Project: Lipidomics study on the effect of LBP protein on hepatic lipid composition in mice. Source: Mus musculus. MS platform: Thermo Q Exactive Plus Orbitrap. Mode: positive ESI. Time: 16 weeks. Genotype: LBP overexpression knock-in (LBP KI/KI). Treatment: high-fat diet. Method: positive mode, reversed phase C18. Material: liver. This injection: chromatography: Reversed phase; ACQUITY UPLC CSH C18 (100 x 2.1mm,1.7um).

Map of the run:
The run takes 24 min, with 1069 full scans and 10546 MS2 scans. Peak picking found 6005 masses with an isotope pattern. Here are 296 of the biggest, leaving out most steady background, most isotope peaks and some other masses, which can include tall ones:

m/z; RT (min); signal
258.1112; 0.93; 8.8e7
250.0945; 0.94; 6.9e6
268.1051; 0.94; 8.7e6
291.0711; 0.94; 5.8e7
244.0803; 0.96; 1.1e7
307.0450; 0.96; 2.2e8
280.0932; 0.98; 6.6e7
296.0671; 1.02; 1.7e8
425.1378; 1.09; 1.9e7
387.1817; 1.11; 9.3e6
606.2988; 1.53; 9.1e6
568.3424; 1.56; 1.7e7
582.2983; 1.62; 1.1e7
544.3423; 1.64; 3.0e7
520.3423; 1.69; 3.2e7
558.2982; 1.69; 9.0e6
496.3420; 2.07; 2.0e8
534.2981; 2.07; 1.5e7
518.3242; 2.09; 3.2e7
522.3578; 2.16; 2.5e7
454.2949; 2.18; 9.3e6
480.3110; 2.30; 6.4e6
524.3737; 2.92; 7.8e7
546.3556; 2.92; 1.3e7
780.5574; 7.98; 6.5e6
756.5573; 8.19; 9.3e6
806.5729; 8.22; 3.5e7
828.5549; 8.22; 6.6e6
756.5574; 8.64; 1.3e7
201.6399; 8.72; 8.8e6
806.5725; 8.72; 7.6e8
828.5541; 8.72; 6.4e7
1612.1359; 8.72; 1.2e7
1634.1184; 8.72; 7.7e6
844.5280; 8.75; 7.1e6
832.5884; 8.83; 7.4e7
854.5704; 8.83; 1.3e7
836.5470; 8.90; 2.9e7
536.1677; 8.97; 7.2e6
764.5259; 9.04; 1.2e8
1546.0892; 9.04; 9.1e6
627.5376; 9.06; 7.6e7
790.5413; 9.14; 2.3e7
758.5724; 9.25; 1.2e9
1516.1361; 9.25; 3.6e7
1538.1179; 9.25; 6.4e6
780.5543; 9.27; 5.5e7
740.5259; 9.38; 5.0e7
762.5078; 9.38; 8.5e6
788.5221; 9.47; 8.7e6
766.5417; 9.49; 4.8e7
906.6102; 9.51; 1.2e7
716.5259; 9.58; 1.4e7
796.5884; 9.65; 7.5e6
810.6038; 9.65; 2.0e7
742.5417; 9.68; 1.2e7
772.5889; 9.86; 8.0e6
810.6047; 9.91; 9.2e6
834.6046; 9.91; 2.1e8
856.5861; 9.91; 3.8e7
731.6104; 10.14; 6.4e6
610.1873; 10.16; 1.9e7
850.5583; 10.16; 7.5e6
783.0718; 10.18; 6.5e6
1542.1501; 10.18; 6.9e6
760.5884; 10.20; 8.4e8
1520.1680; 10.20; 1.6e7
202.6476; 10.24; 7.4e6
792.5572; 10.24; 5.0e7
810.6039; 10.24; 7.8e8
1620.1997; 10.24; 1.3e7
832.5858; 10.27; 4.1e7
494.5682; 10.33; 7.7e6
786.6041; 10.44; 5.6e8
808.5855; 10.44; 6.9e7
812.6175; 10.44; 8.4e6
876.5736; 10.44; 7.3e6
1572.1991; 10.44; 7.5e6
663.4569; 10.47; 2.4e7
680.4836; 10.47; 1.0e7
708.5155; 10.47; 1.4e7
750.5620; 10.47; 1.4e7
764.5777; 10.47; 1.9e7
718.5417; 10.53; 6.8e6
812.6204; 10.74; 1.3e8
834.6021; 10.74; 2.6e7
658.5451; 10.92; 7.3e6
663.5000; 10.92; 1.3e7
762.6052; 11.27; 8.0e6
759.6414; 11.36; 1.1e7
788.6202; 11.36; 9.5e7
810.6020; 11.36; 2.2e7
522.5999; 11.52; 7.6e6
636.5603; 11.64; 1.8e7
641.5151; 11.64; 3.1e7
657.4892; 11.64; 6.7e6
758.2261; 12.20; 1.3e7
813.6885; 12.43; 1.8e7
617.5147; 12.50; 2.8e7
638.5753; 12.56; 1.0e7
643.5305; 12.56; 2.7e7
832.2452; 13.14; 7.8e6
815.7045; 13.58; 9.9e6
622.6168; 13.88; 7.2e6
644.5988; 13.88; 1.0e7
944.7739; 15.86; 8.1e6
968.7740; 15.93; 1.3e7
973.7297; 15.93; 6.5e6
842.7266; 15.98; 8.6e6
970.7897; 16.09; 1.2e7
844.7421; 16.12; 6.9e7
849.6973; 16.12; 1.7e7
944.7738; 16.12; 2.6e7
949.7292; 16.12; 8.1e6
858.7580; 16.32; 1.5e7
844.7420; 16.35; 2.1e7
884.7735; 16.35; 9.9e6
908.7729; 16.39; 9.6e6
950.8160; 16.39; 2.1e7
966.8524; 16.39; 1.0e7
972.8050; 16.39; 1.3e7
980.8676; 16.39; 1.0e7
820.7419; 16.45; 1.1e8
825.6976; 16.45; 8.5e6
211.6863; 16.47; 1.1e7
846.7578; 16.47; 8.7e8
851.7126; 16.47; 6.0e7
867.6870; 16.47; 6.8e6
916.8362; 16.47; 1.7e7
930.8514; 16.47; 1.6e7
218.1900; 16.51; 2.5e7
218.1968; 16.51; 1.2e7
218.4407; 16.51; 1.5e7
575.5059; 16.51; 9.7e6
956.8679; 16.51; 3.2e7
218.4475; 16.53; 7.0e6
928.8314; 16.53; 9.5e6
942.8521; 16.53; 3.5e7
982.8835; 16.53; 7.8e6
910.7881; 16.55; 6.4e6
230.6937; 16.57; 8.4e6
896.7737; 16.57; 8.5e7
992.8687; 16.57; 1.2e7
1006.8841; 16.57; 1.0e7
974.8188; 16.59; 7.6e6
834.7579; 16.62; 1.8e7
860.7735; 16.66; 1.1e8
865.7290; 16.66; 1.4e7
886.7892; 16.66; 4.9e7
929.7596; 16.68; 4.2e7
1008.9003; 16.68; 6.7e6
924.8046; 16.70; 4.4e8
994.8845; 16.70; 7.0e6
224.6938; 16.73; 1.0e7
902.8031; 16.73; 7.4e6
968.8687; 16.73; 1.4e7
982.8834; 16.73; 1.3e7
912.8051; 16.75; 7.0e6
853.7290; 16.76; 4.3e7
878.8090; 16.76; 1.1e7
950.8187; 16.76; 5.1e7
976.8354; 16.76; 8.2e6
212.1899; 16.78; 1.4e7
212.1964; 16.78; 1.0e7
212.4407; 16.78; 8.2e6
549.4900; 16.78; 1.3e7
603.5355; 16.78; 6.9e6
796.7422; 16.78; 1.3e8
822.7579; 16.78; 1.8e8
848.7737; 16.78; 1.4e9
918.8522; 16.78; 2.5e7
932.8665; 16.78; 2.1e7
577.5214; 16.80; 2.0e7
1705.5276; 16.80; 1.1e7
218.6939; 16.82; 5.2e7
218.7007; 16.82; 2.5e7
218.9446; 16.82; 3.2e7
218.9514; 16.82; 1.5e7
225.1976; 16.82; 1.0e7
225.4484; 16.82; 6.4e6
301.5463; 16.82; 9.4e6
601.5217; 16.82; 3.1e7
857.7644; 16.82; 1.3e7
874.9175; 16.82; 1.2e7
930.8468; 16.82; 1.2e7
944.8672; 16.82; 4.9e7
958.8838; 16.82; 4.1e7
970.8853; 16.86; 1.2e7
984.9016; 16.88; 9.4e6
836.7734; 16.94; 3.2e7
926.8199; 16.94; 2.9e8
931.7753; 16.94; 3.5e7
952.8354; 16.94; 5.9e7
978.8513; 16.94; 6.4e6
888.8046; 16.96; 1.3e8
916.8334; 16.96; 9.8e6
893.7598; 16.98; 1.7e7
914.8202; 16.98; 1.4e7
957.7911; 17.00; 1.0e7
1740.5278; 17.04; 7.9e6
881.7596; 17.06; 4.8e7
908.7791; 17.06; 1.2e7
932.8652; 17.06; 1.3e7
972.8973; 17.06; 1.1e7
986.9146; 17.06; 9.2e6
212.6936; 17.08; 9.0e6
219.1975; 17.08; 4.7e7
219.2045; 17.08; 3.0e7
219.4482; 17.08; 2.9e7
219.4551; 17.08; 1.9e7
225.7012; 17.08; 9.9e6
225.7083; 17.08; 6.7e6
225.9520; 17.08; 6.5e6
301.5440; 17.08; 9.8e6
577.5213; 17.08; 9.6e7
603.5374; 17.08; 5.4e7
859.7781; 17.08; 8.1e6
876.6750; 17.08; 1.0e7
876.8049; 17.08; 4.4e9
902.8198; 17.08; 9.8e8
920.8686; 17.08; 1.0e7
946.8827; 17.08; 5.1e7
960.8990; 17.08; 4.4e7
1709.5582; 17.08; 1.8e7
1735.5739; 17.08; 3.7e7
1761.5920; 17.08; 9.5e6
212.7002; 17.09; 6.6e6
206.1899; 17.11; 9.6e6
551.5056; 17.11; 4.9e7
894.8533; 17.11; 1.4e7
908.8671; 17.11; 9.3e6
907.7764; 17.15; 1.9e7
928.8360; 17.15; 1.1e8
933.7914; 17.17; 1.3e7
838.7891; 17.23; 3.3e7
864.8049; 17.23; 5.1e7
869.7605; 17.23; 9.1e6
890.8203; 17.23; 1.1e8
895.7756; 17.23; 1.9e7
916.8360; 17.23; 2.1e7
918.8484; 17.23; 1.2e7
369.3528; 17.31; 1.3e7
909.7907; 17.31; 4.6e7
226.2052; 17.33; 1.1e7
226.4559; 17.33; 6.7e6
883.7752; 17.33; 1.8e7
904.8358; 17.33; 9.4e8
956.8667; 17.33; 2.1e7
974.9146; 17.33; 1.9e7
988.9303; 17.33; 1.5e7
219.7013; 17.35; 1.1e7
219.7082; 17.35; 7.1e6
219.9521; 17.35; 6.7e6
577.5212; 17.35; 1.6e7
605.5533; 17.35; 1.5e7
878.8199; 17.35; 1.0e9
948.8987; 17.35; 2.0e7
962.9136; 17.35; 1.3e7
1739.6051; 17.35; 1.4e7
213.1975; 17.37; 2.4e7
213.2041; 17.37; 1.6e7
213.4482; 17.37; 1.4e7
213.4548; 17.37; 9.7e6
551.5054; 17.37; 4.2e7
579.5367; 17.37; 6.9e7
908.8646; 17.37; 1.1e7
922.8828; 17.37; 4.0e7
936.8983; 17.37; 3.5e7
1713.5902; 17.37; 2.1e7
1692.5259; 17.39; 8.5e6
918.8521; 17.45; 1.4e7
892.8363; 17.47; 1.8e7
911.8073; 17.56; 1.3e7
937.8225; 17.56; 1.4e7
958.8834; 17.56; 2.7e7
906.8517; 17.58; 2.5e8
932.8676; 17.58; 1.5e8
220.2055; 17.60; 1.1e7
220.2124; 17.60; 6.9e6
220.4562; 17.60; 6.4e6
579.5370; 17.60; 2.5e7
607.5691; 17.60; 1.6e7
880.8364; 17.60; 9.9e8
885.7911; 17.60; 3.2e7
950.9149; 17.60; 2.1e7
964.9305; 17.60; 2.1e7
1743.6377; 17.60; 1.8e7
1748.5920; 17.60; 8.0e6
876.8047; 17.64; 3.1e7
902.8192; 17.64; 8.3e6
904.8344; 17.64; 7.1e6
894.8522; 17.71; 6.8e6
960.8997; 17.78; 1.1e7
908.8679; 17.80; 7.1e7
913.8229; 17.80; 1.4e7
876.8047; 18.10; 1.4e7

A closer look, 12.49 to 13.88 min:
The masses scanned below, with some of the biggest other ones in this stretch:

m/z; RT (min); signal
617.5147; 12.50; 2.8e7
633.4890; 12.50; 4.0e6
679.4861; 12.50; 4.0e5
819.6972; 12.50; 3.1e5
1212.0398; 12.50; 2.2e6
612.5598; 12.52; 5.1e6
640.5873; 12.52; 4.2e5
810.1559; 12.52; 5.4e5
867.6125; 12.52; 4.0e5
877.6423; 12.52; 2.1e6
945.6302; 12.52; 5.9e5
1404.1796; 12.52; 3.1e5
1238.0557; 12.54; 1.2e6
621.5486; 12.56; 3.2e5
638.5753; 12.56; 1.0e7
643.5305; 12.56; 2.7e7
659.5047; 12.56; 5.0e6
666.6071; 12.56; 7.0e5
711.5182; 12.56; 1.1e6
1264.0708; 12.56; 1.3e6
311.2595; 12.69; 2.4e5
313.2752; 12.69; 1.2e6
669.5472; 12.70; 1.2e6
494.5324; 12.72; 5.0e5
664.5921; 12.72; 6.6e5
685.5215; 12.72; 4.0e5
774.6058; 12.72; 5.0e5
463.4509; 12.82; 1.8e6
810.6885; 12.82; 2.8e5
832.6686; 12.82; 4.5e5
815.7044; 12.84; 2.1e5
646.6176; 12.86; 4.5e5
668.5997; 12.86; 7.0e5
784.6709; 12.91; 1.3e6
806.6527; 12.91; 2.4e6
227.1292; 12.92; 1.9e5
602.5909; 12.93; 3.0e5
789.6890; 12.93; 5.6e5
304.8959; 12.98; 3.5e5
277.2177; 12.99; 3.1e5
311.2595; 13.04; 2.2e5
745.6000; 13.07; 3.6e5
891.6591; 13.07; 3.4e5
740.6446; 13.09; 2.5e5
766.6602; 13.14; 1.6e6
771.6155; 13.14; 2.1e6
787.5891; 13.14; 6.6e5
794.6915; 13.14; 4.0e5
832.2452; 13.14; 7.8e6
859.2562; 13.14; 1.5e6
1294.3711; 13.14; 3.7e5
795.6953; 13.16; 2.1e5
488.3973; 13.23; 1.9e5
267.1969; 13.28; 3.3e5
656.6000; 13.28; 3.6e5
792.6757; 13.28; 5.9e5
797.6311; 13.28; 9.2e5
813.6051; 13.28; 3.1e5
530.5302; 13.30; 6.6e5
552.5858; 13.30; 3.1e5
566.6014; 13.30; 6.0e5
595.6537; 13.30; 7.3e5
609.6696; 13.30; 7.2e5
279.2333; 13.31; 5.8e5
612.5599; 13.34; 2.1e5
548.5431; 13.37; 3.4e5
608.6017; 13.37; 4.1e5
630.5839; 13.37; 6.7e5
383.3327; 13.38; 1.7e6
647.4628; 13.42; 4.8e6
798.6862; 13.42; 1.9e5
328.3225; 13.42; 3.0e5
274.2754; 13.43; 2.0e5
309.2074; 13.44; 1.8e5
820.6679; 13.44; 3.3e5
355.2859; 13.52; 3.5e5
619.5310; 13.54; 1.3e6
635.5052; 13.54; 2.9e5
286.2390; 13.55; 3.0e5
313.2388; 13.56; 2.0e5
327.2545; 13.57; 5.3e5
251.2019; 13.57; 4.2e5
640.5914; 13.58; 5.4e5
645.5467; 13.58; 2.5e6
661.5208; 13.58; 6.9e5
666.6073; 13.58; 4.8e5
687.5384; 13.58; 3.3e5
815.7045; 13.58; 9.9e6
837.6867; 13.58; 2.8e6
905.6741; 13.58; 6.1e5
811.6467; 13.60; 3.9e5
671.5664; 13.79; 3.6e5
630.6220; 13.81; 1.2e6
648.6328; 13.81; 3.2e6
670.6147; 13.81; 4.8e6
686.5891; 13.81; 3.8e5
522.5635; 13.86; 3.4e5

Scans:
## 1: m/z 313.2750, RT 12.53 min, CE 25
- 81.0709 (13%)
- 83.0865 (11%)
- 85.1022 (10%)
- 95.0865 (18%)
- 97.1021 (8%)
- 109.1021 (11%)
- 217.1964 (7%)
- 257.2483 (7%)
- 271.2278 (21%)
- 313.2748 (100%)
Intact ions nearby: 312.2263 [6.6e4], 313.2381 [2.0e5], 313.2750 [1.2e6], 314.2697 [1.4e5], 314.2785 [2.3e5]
Composition C19H37O3+; not identified further. May be an in-source fragment.
Peaks: 313.2748 C19H37O3+ precursor; 217.1964 C16H25+; 109.1021 C8H13+; 97.1021 C7H13+; 95.0865 C7H11+; 85.1022 C6H13+; 83.0865 C6H11+; 81.0709 C6H9+

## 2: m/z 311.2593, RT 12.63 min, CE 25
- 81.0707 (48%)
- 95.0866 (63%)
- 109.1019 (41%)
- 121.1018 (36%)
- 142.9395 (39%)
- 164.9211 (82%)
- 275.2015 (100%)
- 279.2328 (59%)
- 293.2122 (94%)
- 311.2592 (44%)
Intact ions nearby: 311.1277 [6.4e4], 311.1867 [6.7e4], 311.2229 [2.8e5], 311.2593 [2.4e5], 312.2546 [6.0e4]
Best ion formula, uncertain: C19H35O3+. May be an in-source fragment. The spectrum may be mixed.
Peaks: 311.2592 C19H35O3+ precursor; 121.1018 C9H13+ loss of C10H22O3; 109.1019 C8H13+; 95.0866 C7H11+; 81.0707 C6H9+

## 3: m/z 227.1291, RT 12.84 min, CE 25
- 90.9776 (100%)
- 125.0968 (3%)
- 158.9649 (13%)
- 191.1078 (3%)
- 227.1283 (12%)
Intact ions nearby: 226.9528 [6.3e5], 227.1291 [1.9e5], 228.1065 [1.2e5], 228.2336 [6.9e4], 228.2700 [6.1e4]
Best ion formula, uncertain: C12H19O4+. May be an in-source fragment. Some main peaks are unassigned, so the spectrum may be mixed. The spectrum may be mixed.

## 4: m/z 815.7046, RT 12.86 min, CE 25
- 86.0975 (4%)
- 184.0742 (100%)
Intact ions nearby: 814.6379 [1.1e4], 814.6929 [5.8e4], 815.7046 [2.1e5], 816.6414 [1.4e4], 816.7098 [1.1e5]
Lipid: SM 42:1;O2 (C47H95N2O6P, [M+H]+).
Peaks: 184.0742 C5H15NO4P+; 86.0975 C5H12N+

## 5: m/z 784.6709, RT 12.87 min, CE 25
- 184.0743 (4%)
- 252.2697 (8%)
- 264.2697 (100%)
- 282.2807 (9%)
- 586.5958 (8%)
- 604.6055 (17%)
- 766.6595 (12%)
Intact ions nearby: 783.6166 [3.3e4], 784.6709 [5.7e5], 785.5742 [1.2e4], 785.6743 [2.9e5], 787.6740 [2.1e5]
HexCer 18:1;O2/22:0, C46H89NO8, [M+H]+; hexosylceramide by its class-specific fragments. Double-bond positions are not determined.
Peaks: 766.6595 C46H88NO7+ loss of H2O; 604.6055 C40H78NO2+ loss of C6H12O6; 586.5958 C40H76NO+ loss of C6H14O7; 282.2807 C18H36NO+; 264.2697 C18H34N+; 252.2697 C17H34N+

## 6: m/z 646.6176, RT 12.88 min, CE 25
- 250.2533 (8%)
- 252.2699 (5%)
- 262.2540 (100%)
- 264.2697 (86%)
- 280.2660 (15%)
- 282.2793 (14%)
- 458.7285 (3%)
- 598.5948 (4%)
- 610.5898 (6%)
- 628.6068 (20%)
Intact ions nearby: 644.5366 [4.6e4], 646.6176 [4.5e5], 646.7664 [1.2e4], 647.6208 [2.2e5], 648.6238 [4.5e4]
Composition C42H80NO3+; not identified further. Likely class: Sphingolipids.
Peaks: 628.6068 C42H78NO2+ loss of H2O; 598.5948 C41H76NO+ loss of CH4O2; 280.2660 C18H34NO+; 264.2697 C18H34N+; 252.2699 C17H34N+

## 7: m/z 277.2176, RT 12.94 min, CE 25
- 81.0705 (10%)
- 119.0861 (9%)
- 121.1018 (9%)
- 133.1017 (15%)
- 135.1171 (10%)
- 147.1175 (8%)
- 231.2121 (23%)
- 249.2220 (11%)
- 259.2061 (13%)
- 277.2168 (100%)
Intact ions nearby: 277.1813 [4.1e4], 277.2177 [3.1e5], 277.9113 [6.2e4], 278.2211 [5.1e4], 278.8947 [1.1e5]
Neutral losses: CH2O2 to 231.2121. Low-mass fragments fit 147.1175 C11H15+, 133.1017 C10H13+, 121.1018 C9H13+, 119.0861 C9H11+, 81.0705 C6H9+. Formula: undetermined. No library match.

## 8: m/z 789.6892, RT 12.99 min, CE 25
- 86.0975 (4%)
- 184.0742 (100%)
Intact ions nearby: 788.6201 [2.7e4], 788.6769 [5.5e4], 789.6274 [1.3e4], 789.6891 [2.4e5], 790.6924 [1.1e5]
sphingomyelin; SM 40:0;O2; C45H93N2O6P; [M+H]+.
Peaks: 184.0742 C5H15NO4P+; 86.0975 C5H12N+

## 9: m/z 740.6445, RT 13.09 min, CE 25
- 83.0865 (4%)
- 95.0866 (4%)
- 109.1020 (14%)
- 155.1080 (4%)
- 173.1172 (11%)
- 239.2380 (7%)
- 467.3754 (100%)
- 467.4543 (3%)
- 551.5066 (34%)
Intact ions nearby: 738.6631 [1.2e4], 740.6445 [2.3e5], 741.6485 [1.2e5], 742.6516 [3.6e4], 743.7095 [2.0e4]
Best ion formula, uncertain: C44H86NO7+.
Peaks: 551.5066 C35H67O4+ loss of C9H19NO3; 467.3754 C28H51O5+; 239.2380 C16H31O+; 155.1080 C9H15O2+; 109.1020 C8H13+

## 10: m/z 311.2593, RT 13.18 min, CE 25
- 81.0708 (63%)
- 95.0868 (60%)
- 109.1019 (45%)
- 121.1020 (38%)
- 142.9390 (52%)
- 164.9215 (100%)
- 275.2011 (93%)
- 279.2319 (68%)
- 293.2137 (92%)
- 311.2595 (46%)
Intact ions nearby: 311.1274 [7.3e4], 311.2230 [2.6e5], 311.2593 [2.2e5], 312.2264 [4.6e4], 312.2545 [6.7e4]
Best ion formula, uncertain: C19H35O3+. The call may need more than this one scan. The spectrum may be mixed.
Peaks: 311.2595 C19H35O3+ precursor; 121.1020 C9H13+ loss of C10H22O3; 109.1019 C8H13+; 95.0868 C7H11+; 81.0708 C6H9+

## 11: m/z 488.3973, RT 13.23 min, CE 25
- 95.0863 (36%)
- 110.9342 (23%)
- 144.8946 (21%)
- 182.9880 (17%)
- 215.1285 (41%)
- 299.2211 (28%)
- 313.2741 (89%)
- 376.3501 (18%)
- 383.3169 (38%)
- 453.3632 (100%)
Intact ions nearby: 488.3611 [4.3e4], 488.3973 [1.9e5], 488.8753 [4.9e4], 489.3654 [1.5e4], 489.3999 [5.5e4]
Best ion formula, uncertain: C27H54NO6+. The call may need more than this one scan.

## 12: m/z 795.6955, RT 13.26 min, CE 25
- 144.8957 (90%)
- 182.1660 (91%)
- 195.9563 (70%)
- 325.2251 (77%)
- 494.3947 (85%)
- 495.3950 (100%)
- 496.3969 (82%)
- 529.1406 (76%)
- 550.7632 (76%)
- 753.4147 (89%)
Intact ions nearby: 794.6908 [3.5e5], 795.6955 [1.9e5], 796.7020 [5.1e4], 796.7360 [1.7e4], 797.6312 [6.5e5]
Composition C48H92NO7+; not identified further. The selected precursor is its M+1 isotope peak.

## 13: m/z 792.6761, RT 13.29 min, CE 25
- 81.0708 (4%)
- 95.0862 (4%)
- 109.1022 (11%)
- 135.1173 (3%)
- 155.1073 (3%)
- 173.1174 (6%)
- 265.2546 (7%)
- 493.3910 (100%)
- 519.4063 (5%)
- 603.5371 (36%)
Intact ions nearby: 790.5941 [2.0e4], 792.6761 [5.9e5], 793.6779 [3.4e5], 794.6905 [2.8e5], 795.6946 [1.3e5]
Likely formula C48H86O7 ([M+NH4]+, ion C48H90NO7+).
Peaks: 493.3910 C30H53O5+; 265.2546 C18H33O+; 109.1022 C8H13+; 81.0708 C6H9+

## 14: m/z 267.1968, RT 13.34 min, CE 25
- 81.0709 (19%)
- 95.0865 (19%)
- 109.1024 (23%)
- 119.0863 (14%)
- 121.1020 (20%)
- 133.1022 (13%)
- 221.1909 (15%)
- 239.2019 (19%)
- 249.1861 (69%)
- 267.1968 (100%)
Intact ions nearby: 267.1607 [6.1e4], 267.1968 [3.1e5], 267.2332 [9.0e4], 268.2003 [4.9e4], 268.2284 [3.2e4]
Composition C16H27O3+; not identified further.
Peaks: 267.1968 C16H27O3+ precursor; 249.1861 C16H25O2+ loss of H2O; 239.2019 C15H27O2+ loss of CO; 221.1909 C15H25O+ loss of CH2O2; 133.1022 C10H13+ loss of C6H14O3; 121.1020 C9H13+ loss of C7H14O3; 119.0863 C9H11+ loss of C7H16O3; 109.1024 C8H13+ loss of C8H14O3; 95.0865 C7H11+ loss of C9H16O3; 81.0709 C6H9+ loss of C10H18O3

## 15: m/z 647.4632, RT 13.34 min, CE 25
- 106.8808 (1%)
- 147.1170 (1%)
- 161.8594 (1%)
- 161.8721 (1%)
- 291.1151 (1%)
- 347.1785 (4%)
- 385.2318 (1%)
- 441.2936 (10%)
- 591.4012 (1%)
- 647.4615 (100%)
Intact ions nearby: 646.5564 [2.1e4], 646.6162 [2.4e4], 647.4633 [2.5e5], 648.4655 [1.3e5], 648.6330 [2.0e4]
Likely formula C42H63O3P ([M+H]+, ion C42H64O3P+). Likely class: Benzene and substituted derivatives.
Peaks: 647.4615 C42H64O3P+ precursor; 591.4012 C38H56O3P+ loss of C4H8
Chance of each structure for C42H63O3P [M+H]+: 42% Irgafos 168, CC(C)(C)c1ccc(OP(Oc2ccc(C(C)(C)C)cc2C(C)(C)C)Oc2ccc(C(C)(C)C)cc2C(C)(C)C)c(C(C)(C)C)c1; 3% tris(3,5-ditert-butylphenyl) phosphite, CC(C)(C)c1cc(OP(Oc2cc(C(C)(C)C)cc(C(C)(C)C)c2)Oc2cc(C(C)(C)C)cc(C(C)(C)C)c2)cc(C(C)(C)C)c1; 55% other

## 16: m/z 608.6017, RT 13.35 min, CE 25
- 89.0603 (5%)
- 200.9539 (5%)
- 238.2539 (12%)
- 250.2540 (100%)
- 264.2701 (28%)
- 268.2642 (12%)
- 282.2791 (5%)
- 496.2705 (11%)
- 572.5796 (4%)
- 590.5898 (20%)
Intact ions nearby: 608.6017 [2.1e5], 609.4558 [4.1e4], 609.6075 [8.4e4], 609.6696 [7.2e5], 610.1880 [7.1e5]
Likely formula C39H77NO3 ([M+H]+, ion C39H78NO3+). Likely class: Sphingolipids.
Peaks: 590.5898 C39H76NO2+ loss of H2O; 572.5796 C39H74NO+ loss of 2 H2O; 264.2701 C18H34N+; 250.2540 C17H32N+

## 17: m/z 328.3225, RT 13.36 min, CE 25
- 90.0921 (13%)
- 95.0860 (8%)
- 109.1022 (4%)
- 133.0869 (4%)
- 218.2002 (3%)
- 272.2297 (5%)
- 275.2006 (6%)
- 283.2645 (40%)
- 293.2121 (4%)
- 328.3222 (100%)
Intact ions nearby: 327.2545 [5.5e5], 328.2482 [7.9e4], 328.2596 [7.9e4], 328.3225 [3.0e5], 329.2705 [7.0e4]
Composition C20H42NO2+; not identified further.
Peaks: 328.3222 C20H42NO2+ precursor; 283.2645 C18H35O2+ loss of C2H7N; 109.1022 C8H13+; 95.0860 C7H11+; 90.0921 C4H12NO+
Chance of each structure for C20H41NO2 [M+H]+: 25% 2-(dimethylamino)ethyl hexadecanoate, CCCCCCCCCCCCCCCC(=O)OCCN(C)C; 7% 1-(dimethylamino)ethyl hexadecanoate, CCCCCCCCCCCCCCCC(=O)OC(C)N(C)C; 6% N-ethyl-N-(2-hydroxyethyl)hexadecanamide, CCCCCCCCCCCCCCCC(=O)N(CC)CCO; 62% other

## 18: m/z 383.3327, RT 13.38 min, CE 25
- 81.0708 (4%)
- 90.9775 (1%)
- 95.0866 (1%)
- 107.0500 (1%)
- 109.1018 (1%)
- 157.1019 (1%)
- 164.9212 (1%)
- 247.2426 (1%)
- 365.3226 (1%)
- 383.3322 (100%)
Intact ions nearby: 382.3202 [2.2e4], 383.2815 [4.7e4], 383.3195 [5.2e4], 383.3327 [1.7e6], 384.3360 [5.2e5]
Composition C27H43O+; not identified further.
Peaks: 383.3322 C27H43O+ precursor; 365.3226 C27H41+ loss of H2O; 157.1019 C12H13+; 109.1018 C8H13+; 107.0500 C7H7O+; 95.0866 C7H11+; 81.0708 C6H9+

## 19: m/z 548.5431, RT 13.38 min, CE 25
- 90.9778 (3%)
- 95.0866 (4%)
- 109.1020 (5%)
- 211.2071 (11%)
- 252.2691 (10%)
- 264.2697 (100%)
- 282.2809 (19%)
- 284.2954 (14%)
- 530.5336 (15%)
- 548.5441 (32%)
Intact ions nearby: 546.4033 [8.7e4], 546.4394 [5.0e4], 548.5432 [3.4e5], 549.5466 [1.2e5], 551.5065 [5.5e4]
The fragments point to ceramide: Cer 18:1;O2/18:0, C36H71NO3, [M+H-H2O]+.
Peaks: 548.5441 C36H70NO2+ precursor; 530.5336 C36H68NO+ loss of H2O; 282.2809 C18H36NO+; 211.2071 C14H27O+; 109.1020 C8H13+

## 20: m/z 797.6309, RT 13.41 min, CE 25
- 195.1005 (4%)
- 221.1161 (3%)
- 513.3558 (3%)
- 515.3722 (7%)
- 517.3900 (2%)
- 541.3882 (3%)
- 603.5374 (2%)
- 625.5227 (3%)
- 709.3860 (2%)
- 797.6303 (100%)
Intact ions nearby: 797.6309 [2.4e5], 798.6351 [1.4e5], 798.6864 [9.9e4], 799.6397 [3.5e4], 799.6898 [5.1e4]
Elutes with scan 13, and together they fit one molecule, C48H86O7, as [M+NH4]+ there and [M+Na]+ here. That would make the ion C48H86NaO7+.

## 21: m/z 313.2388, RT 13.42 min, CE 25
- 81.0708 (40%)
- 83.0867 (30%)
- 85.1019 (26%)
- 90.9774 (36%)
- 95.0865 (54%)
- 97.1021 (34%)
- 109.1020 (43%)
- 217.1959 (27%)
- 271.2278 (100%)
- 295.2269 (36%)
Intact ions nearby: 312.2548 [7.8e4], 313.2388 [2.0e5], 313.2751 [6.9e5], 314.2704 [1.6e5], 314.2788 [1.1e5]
Composition C18H33O4+; not identified further. The spectrum may be mixed.
Peaks: 217.1959 C16H25+; 109.1020 C8H13+; 97.1021 C7H13+; 95.0865 C7H11+; 85.1019 C6H13+; 83.0867 C6H11+; 81.0708 C6H9+

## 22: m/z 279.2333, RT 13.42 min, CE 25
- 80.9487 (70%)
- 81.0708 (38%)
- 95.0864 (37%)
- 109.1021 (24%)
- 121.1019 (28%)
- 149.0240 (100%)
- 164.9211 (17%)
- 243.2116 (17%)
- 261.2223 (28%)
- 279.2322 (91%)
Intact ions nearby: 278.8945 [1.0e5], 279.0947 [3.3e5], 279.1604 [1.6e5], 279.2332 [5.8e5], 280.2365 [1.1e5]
Composition C18H31O2+; not identified further. The spectrum may be mixed.

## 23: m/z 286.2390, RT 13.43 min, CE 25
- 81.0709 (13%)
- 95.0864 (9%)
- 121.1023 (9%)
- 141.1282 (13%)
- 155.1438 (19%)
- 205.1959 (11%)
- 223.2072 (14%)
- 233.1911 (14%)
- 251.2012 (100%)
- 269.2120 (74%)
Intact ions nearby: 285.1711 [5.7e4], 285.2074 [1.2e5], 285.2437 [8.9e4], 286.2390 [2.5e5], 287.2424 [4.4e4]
Likely formula C16H28O3 ([M+NH4]+, ion C16H32NO3+).

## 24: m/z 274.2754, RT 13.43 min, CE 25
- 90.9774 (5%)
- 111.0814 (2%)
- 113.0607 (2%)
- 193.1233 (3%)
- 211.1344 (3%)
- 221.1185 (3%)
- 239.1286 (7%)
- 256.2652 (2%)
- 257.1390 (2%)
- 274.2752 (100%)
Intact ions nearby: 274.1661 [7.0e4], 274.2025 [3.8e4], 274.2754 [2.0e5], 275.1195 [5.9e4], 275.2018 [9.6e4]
Best ion formula, uncertain: C16H36NO2+.

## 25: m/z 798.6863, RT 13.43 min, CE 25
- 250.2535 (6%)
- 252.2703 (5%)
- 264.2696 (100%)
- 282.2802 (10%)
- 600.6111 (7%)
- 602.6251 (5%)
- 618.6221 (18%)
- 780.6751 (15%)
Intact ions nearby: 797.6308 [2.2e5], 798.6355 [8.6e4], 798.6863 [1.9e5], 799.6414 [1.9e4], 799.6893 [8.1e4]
Fragments are those of a hexosylceramide. Mass fits HexCer 18:1;O2/23:0, C47H91NO8, as [M+H]+.
Peaks: 780.6751 C47H90NO7+ loss of H2O; 618.6221 C41H80NO2+ loss of C6H12O6; 600.6111 C41H78NO+ loss of C6H14O7; 252.2703 C17H34N+

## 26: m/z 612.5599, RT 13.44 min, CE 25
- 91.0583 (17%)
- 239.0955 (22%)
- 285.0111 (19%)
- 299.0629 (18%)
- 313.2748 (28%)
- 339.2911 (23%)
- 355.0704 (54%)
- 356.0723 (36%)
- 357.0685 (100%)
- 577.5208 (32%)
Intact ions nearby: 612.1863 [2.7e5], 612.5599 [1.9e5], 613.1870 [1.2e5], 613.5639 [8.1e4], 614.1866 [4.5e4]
Composition C37H74NO5+; not identified further. Some main peaks are unassigned, so the spectrum may be mixed. The spectrum may be mixed.

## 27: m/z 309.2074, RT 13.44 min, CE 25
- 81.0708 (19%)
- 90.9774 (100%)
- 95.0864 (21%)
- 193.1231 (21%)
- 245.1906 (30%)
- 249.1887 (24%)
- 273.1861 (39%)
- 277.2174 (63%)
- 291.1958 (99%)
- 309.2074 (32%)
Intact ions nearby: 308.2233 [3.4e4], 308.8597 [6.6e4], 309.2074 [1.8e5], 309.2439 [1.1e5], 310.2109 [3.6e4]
Composition C18H29O4+; not identified further. The spectrum may be mixed.

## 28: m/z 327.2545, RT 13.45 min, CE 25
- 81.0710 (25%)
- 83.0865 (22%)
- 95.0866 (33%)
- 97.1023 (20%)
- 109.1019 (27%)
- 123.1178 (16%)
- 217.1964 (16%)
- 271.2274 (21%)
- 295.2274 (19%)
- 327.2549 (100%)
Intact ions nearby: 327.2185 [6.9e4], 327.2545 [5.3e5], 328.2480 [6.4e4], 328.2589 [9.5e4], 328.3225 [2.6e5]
Composition C19H35O4+; not identified further.
Peaks: 327.2549 C19H35O4+ precursor; 217.1964 C16H25+; 123.1178 C9H15+; 109.1019 C8H13+; 97.1023 C7H13+; 95.0866 C7H11+; 83.0865 C6H11+; 81.0710 C6H9+

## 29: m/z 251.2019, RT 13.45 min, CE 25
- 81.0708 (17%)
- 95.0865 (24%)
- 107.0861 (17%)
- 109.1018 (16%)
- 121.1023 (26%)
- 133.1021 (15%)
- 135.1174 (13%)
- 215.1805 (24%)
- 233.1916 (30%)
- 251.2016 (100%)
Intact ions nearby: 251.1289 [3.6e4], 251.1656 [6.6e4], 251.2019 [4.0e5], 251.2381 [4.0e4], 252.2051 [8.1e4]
Composition C16H27O2+; not identified further.
Peaks: 251.2016 C16H27O2+ precursor; 233.1916 C16H25O+ loss of H2O; 215.1805 C16H23+ loss of 2 H2O; 135.1174 C10H15+ loss of C6H12O2; 133.1021 C10H13+ loss of C6H14O2; 121.1023 C9H13+ loss of C7H14O2; 109.1018 C8H13+ loss of C8H14O2; 107.0861 C8H11+ loss of C8H16O2; 95.0865 C7H11+ loss of C9H16O2; 81.0708 C6H9+ loss of C10H18O2

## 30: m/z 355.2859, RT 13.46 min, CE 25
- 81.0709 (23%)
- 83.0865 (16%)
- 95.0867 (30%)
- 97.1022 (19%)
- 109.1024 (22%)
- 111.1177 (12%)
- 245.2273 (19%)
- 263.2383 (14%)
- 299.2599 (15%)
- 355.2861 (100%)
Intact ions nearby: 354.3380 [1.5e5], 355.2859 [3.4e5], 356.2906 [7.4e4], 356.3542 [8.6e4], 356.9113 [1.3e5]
Composition C21H39O4+; not identified further. May be an in-source fragment.
Peaks: 355.2861 C21H39O4+ precursor; 299.2599 C18H35O3+ loss of C3H4O; 263.2383 C18H31O+ loss of C3H8O3; 111.1177 C8H15+; 109.1024 C8H13+; 97.1022 C7H13+; 95.0867 C7H11+; 83.0865 C6H11+; 81.0709 C6H9+

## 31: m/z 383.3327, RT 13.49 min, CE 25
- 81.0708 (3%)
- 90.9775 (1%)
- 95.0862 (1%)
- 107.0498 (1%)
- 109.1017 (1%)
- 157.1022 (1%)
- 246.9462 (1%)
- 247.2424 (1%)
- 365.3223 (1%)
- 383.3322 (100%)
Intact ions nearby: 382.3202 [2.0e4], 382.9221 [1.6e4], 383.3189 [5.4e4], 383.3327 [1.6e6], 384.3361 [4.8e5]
Composition C27H43O+; not identified further. Likely class: Steroids and steroid derivatives.
Peaks: 383.3322 C27H43O+ precursor; 365.3223 C27H41+ loss of H2O; 157.1022 C12H13+; 109.1017 C8H13+; 107.0498 C7H7O+; 95.0862 C7H11+; 81.0708 C6H9+

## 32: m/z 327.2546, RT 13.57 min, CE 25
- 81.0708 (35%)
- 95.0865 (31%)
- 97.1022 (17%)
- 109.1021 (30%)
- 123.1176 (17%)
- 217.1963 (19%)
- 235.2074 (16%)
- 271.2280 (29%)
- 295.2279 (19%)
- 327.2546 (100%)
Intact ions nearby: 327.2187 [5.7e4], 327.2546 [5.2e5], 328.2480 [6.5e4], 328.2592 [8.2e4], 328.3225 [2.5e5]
Composition C19H35O4+; not identified further.
Peaks: 327.2546 C19H35O4+ precursor; 271.2280 C16H31O3+ loss of C3H4O; 235.2074 C16H27O+ loss of C3H8O3; 217.1963 C16H25+; 123.1176 C9H15+; 109.1021 C8H13+; 97.1022 C7H13+; 95.0865 C7H11+; 81.0708 C6H9+

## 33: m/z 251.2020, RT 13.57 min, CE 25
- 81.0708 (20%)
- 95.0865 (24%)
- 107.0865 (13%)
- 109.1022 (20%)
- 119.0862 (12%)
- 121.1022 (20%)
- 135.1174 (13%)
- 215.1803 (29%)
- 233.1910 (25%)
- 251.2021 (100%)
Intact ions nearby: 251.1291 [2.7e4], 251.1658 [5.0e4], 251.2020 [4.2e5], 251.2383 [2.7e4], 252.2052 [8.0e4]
Composition C16H27O2+; not identified further.
Peaks: 251.2021 C16H27O2+ precursor; 233.1910 C16H25O+ loss of H2O; 215.1803 C16H23+ loss of 2 H2O; 135.1174 C10H15+ loss of C6H12O2; 121.1022 C9H13+ loss of C7H14O2; 119.0862 C9H11+ loss of C7H16O2; 109.1022 C8H13+ loss of C8H14O2; 107.0865 C8H11+ loss of C8H16O2; 95.0865 C7H11+ loss of C9H16O2; 81.0708 C6H9+ loss of C10H18O2

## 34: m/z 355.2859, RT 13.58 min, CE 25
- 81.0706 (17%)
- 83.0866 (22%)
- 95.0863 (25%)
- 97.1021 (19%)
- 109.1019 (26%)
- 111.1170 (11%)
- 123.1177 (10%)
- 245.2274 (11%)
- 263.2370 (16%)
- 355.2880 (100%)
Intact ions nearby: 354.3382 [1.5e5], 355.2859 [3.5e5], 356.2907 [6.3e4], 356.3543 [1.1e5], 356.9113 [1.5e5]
Composition C21H39O4+; not identified further.
Peaks: 355.2880 C21H39O4+ precursor; 123.1177 C9H15+; 111.1170 C8H15+; 109.1019 C8H13+; 97.1021 C7H13+; 95.0863 C7H11+; 83.0866 C6H11+; 81.0706 C6H9+

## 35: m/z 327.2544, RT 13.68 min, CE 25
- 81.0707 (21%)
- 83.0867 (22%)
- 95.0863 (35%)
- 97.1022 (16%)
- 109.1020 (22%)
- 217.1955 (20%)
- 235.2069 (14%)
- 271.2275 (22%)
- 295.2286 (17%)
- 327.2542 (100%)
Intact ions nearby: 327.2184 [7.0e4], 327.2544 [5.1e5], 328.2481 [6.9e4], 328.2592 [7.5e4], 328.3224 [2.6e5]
Composition C19H35O4+; not identified further.
Peaks: 327.2542 C19H35O4+ precursor; 295.2286 C18H31O3+ loss of CH4O; 235.2069 C16H27O+ loss of C3H8O3; 109.1020 C8H13+; 97.1022 C7H13+; 95.0863 C7H11+; 83.0867 C6H11+; 81.0707 C6H9+

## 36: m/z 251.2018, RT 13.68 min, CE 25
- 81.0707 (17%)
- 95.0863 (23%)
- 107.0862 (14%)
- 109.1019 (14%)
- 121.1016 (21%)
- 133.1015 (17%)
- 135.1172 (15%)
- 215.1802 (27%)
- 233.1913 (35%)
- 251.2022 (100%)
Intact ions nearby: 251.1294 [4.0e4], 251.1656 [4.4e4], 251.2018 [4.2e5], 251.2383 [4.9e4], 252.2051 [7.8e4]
Composition C16H27O2+; not identified further.
Peaks: 251.2022 C16H27O2+ precursor; 233.1913 C16H25O+ loss of H2O; 135.1172 C10H15+ loss of C6H12O2; 133.1015 C10H13+ loss of C6H14O2; 121.1016 C9H13+ loss of C7H14O2; 109.1019 C8H13+ loss of C8H14O2; 107.0862 C8H11+ loss of C8H16O2; 95.0863 C7H11+ loss of C9H16O2; 81.0707 C6H9+ loss of C10H18O2

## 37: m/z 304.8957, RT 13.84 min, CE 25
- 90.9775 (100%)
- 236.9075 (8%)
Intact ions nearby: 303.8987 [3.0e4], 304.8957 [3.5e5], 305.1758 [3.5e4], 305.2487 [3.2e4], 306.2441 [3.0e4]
Likely inorganic or metal-containing ion. A better scan would help confirm this.

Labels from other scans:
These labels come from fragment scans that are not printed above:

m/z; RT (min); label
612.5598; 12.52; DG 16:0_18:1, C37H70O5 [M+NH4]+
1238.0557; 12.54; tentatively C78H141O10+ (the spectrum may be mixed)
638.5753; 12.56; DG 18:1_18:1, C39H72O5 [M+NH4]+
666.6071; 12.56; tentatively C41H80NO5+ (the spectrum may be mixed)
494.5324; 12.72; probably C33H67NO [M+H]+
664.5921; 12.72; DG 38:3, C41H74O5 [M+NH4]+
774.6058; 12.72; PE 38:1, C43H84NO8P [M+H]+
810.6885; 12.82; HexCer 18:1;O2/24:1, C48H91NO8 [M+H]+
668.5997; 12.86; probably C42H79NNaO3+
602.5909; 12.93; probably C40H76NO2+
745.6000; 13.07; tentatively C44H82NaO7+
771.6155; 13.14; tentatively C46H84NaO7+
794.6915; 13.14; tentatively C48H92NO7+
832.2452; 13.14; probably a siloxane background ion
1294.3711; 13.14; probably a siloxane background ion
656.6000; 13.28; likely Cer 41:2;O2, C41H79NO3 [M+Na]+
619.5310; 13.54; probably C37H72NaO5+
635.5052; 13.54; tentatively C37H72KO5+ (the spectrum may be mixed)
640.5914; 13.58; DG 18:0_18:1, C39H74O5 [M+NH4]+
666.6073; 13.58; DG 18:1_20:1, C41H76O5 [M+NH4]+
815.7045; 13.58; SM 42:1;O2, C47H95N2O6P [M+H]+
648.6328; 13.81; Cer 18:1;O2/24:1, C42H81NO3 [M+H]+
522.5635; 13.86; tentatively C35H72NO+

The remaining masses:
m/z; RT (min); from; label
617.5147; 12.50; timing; probably [M+Na]+ of the molecule that gives 612.5598 (DG 16:0_18:1)
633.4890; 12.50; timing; probably [M+K]+ of the molecule that gives 612.5598 (DG 16:0_18:1)
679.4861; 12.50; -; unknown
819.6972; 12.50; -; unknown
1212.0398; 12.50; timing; probably [2M+Na]+ of the molecule that gives 612.5598 (DG 16:0_18:1)
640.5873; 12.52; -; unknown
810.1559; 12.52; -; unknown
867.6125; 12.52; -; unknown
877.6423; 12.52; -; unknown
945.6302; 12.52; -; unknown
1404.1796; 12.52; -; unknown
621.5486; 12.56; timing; probably [M+H]+ of the molecule that gives 638.5753 (DG 18:1_18:1)
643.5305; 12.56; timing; probably [M+Na]+ of the molecule that gives 638.5753 (DG 18:1_18:1)
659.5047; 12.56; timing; probably [M+K]+ of the molecule that gives 638.5753 (DG 18:1_18:1)
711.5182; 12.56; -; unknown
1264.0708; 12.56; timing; probably [2M+Na]+ of the molecule that gives 638.5753 (DG 18:1_18:1)
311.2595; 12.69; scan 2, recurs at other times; tentatively C19H35O3+ (the spectrum may be mixed) (perhaps background, or a peak's tail)
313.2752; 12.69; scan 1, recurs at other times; C19H37O3+ (perhaps background, or a peak's tail)
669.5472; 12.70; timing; probably [M+Na]+ of the molecule that gives 664.5921 (DG 38:3)
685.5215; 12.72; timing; probably [M+K]+ of the molecule that gives 664.5921 (DG 38:3)
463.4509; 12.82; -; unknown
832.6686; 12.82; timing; probably [M+Na]+ of the molecule that gives 810.6885 (HexCer 18:1;O2/24:1)
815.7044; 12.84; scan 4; SM 42:1;O2, C47H95N2O6P [M+H]+
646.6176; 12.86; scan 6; C42H80NO3+
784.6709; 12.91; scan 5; HexCer 18:1;O2/22:0, C46H89NO8 [M+H]+
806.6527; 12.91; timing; probably [M+Na]+ of the molecule that gives 784.6709 (HexCer 18:1;O2/22:0)
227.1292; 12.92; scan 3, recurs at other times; tentatively C12H19O4+ (the spectrum may be mixed) (perhaps background, or a peak's tail)
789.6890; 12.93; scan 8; SM 40:0;O2, C45H93N2O6P [M+H]+
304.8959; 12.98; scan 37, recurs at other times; probably an inorganic or metal-containing ion (perhaps background, or a peak's tail)
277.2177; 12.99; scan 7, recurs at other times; unknown (perhaps background, or a peak's tail)
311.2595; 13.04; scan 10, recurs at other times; tentatively C19H35O3+ (the spectrum may be mixed) (perhaps background, or a peak's tail)
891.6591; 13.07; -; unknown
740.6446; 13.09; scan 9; tentatively C44H86NO7+
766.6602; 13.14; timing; probably [M+NH4]+ of the molecule that gives 771.6155 (tentatively C46H84O7)
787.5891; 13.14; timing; probably [M+K]+ of the molecule that gives 771.6155 (tentatively C46H84O7)
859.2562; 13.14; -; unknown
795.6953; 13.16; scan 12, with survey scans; probably an isotope peak of 794.6915
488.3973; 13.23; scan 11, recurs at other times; tentatively C27H54NO6+ (perhaps background, or a peak's tail)
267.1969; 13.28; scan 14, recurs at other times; C16H27O3+ (perhaps background, or a peak's tail)
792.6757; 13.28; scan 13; probably C48H86O7 [M+NH4]+
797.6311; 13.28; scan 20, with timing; probably [M+Na]+ of the molecule that gives 792.6757 (C48H86O7)
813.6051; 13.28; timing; probably [M+K]+ of the molecule that gives 792.6757 (C48H86O7)
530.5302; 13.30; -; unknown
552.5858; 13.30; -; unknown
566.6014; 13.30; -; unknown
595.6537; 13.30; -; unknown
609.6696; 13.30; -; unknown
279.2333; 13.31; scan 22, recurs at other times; probably C18H31O2+ (the spectrum may be mixed) (perhaps background, or a peak's tail)
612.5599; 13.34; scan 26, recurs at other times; probably C37H74NO5+ (the spectrum may be mixed) (perhaps background, or a peak's tail)
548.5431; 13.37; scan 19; Cer 18:1;O2/18:0, C36H71NO3 [M+H-H2O]+
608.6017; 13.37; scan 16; probably C39H77NO3 [M+H]+
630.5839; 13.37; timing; probably [M+Na]+ of the molecule that gives 608.6017 (C39H77NO3)
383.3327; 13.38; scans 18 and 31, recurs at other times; C27H43O+ (perhaps background, or a peak's tail)
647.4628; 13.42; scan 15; probably C42H63O3P [M+H]+
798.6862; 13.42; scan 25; HexCer 18:1;O2/23:0, C47H91NO8 [M+H]+
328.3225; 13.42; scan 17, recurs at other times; C20H42NO2+ (perhaps background, or a peak's tail)
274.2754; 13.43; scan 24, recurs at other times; tentatively C16H36NO2+ (perhaps background, or a peak's tail)
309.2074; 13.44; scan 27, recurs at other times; probably C18H29O4+ (the spectrum may be mixed) (perhaps background, or a peak's tail)
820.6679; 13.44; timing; probably [M+Na]+ of the molecule that gives 798.6862 (HexCer 18:1;O2/23:0)
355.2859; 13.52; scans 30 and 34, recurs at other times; C21H39O4+ (perhaps background, or a peak's tail)
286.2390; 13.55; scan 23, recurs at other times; probably C16H28O3 [M+NH4]+ (perhaps background, or a peak's tail)
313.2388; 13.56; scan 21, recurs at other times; C18H33O4+ (the spectrum may be mixed) (perhaps background, or a peak's tail)
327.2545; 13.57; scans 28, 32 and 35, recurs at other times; C19H35O4+ (perhaps background, or a peak's tail)
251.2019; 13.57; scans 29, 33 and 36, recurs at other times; C16H27O2+ (perhaps background, or a peak's tail)
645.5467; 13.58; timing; probably [M+Na]+ of the molecule that gives 640.5914 (DG 18:0_18:1)
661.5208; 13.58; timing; probably [M+K]+ of the molecule that gives 640.5914 (DG 18:0_18:1)
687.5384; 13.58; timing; probably [M+K]+ of the molecule that gives 666.6073 (DG 18:1_20:1)
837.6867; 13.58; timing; probably [M+Na]+ of the molecule that gives 815.7045 (SM 42:1;O2)
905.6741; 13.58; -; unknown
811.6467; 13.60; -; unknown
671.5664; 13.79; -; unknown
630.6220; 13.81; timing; probably [M+H-H2O]+ of the molecule that gives 648.6328 (Cer 18:1;O2/24:1)
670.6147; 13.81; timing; probably [M+Na]+ of the molecule that gives 648.6328 (Cer 18:1;O2/24:1)
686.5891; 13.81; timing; probably [M+K]+ of the molecule that gives 648.6328 (Cer 18:1;O2/24:1)

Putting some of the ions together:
- At 12.52 min, 4 masses probably come from one molecule, DG 16:0_18:1 (C37H70O5): 612.5598 [M+NH4]+, 617.5147 [M+Na]+, 633.4890 [M+K]+ and 1212.0398 [2M+Na]+.
- At 12.56 min, 5 masses probably come from one molecule, DG 18:1_18:1 (C39H72O5): 638.5753 [M+NH4]+, 621.5486 [M+H]+, 643.5305 [M+Na]+, 659.5047 [M+K]+ and 1264.0708 [2M+Na]+.
- At 12.72 min, 3 masses probably come from one molecule, DG 38:3 (C41H74O5): 664.5921 [M+NH4]+, 669.5472 [M+Na]+ and 685.5215 [M+K]+.
- At 12.82 min, 2 masses probably come from one molecule, HexCer 18:1;O2/24:1 (C48H91NO8): 810.6885 [M+H]+ and 832.6686 [M+Na]+.
- At 12.91 min, 2 masses probably come from one molecule, HexCer 18:1;O2/22:0 (C46H89NO8): 784.6709 [M+H]+ and 806.6527 [M+Na]+.
- At 13.14 min, 3 masses probably come from one molecule, C46H84O7: 771.6155 [M+Na]+, 766.6602 [M+NH4]+ and 787.5891 [M+K]+.
- At 13.28 min, 3 masses probably come from one molecule, C48H86O7: 792.6757 [M+NH4]+, 797.6311 [M+Na]+ and 813.6051 [M+K]+.
- At 13.37 min, 2 masses probably come from one molecule, C39H77NO3: 608.6017 [M+H]+ and 630.5839 [M+Na]+.
- At 13.42 min, 2 masses probably come from one molecule, HexCer 18:1;O2/23:0 (C47H91NO8): 798.6862 [M+H]+ and 820.6679 [M+Na]+.
- At 13.58 min, 2 masses probably come from one molecule, SM 42:1;O2 (C47H95N2O6P): 815.7045 [M+H]+ and 837.6867 [M+Na]+.
- At 13.58 min, 3 masses probably come from one molecule, DG 18:0_18:1 (C39H74O5): 640.5914 [M+NH4]+, 645.5467 [M+Na]+ and 661.5208 [M+K]+.
- At 13.58 min, 2 masses probably come from one molecule, DG 18:1_20:1 (C41H76O5): 666.6073 [M+NH4]+ and 687.5384 [M+K]+.
- At 13.81 min, 4 masses probably come from one molecule, Cer 18:1;O2/24:1 (C42H81NO3): 648.6328 [M+H]+, 670.6147 [M+Na]+, 686.5891 [M+K]+ and 630.6220 [M+H-H2O]+.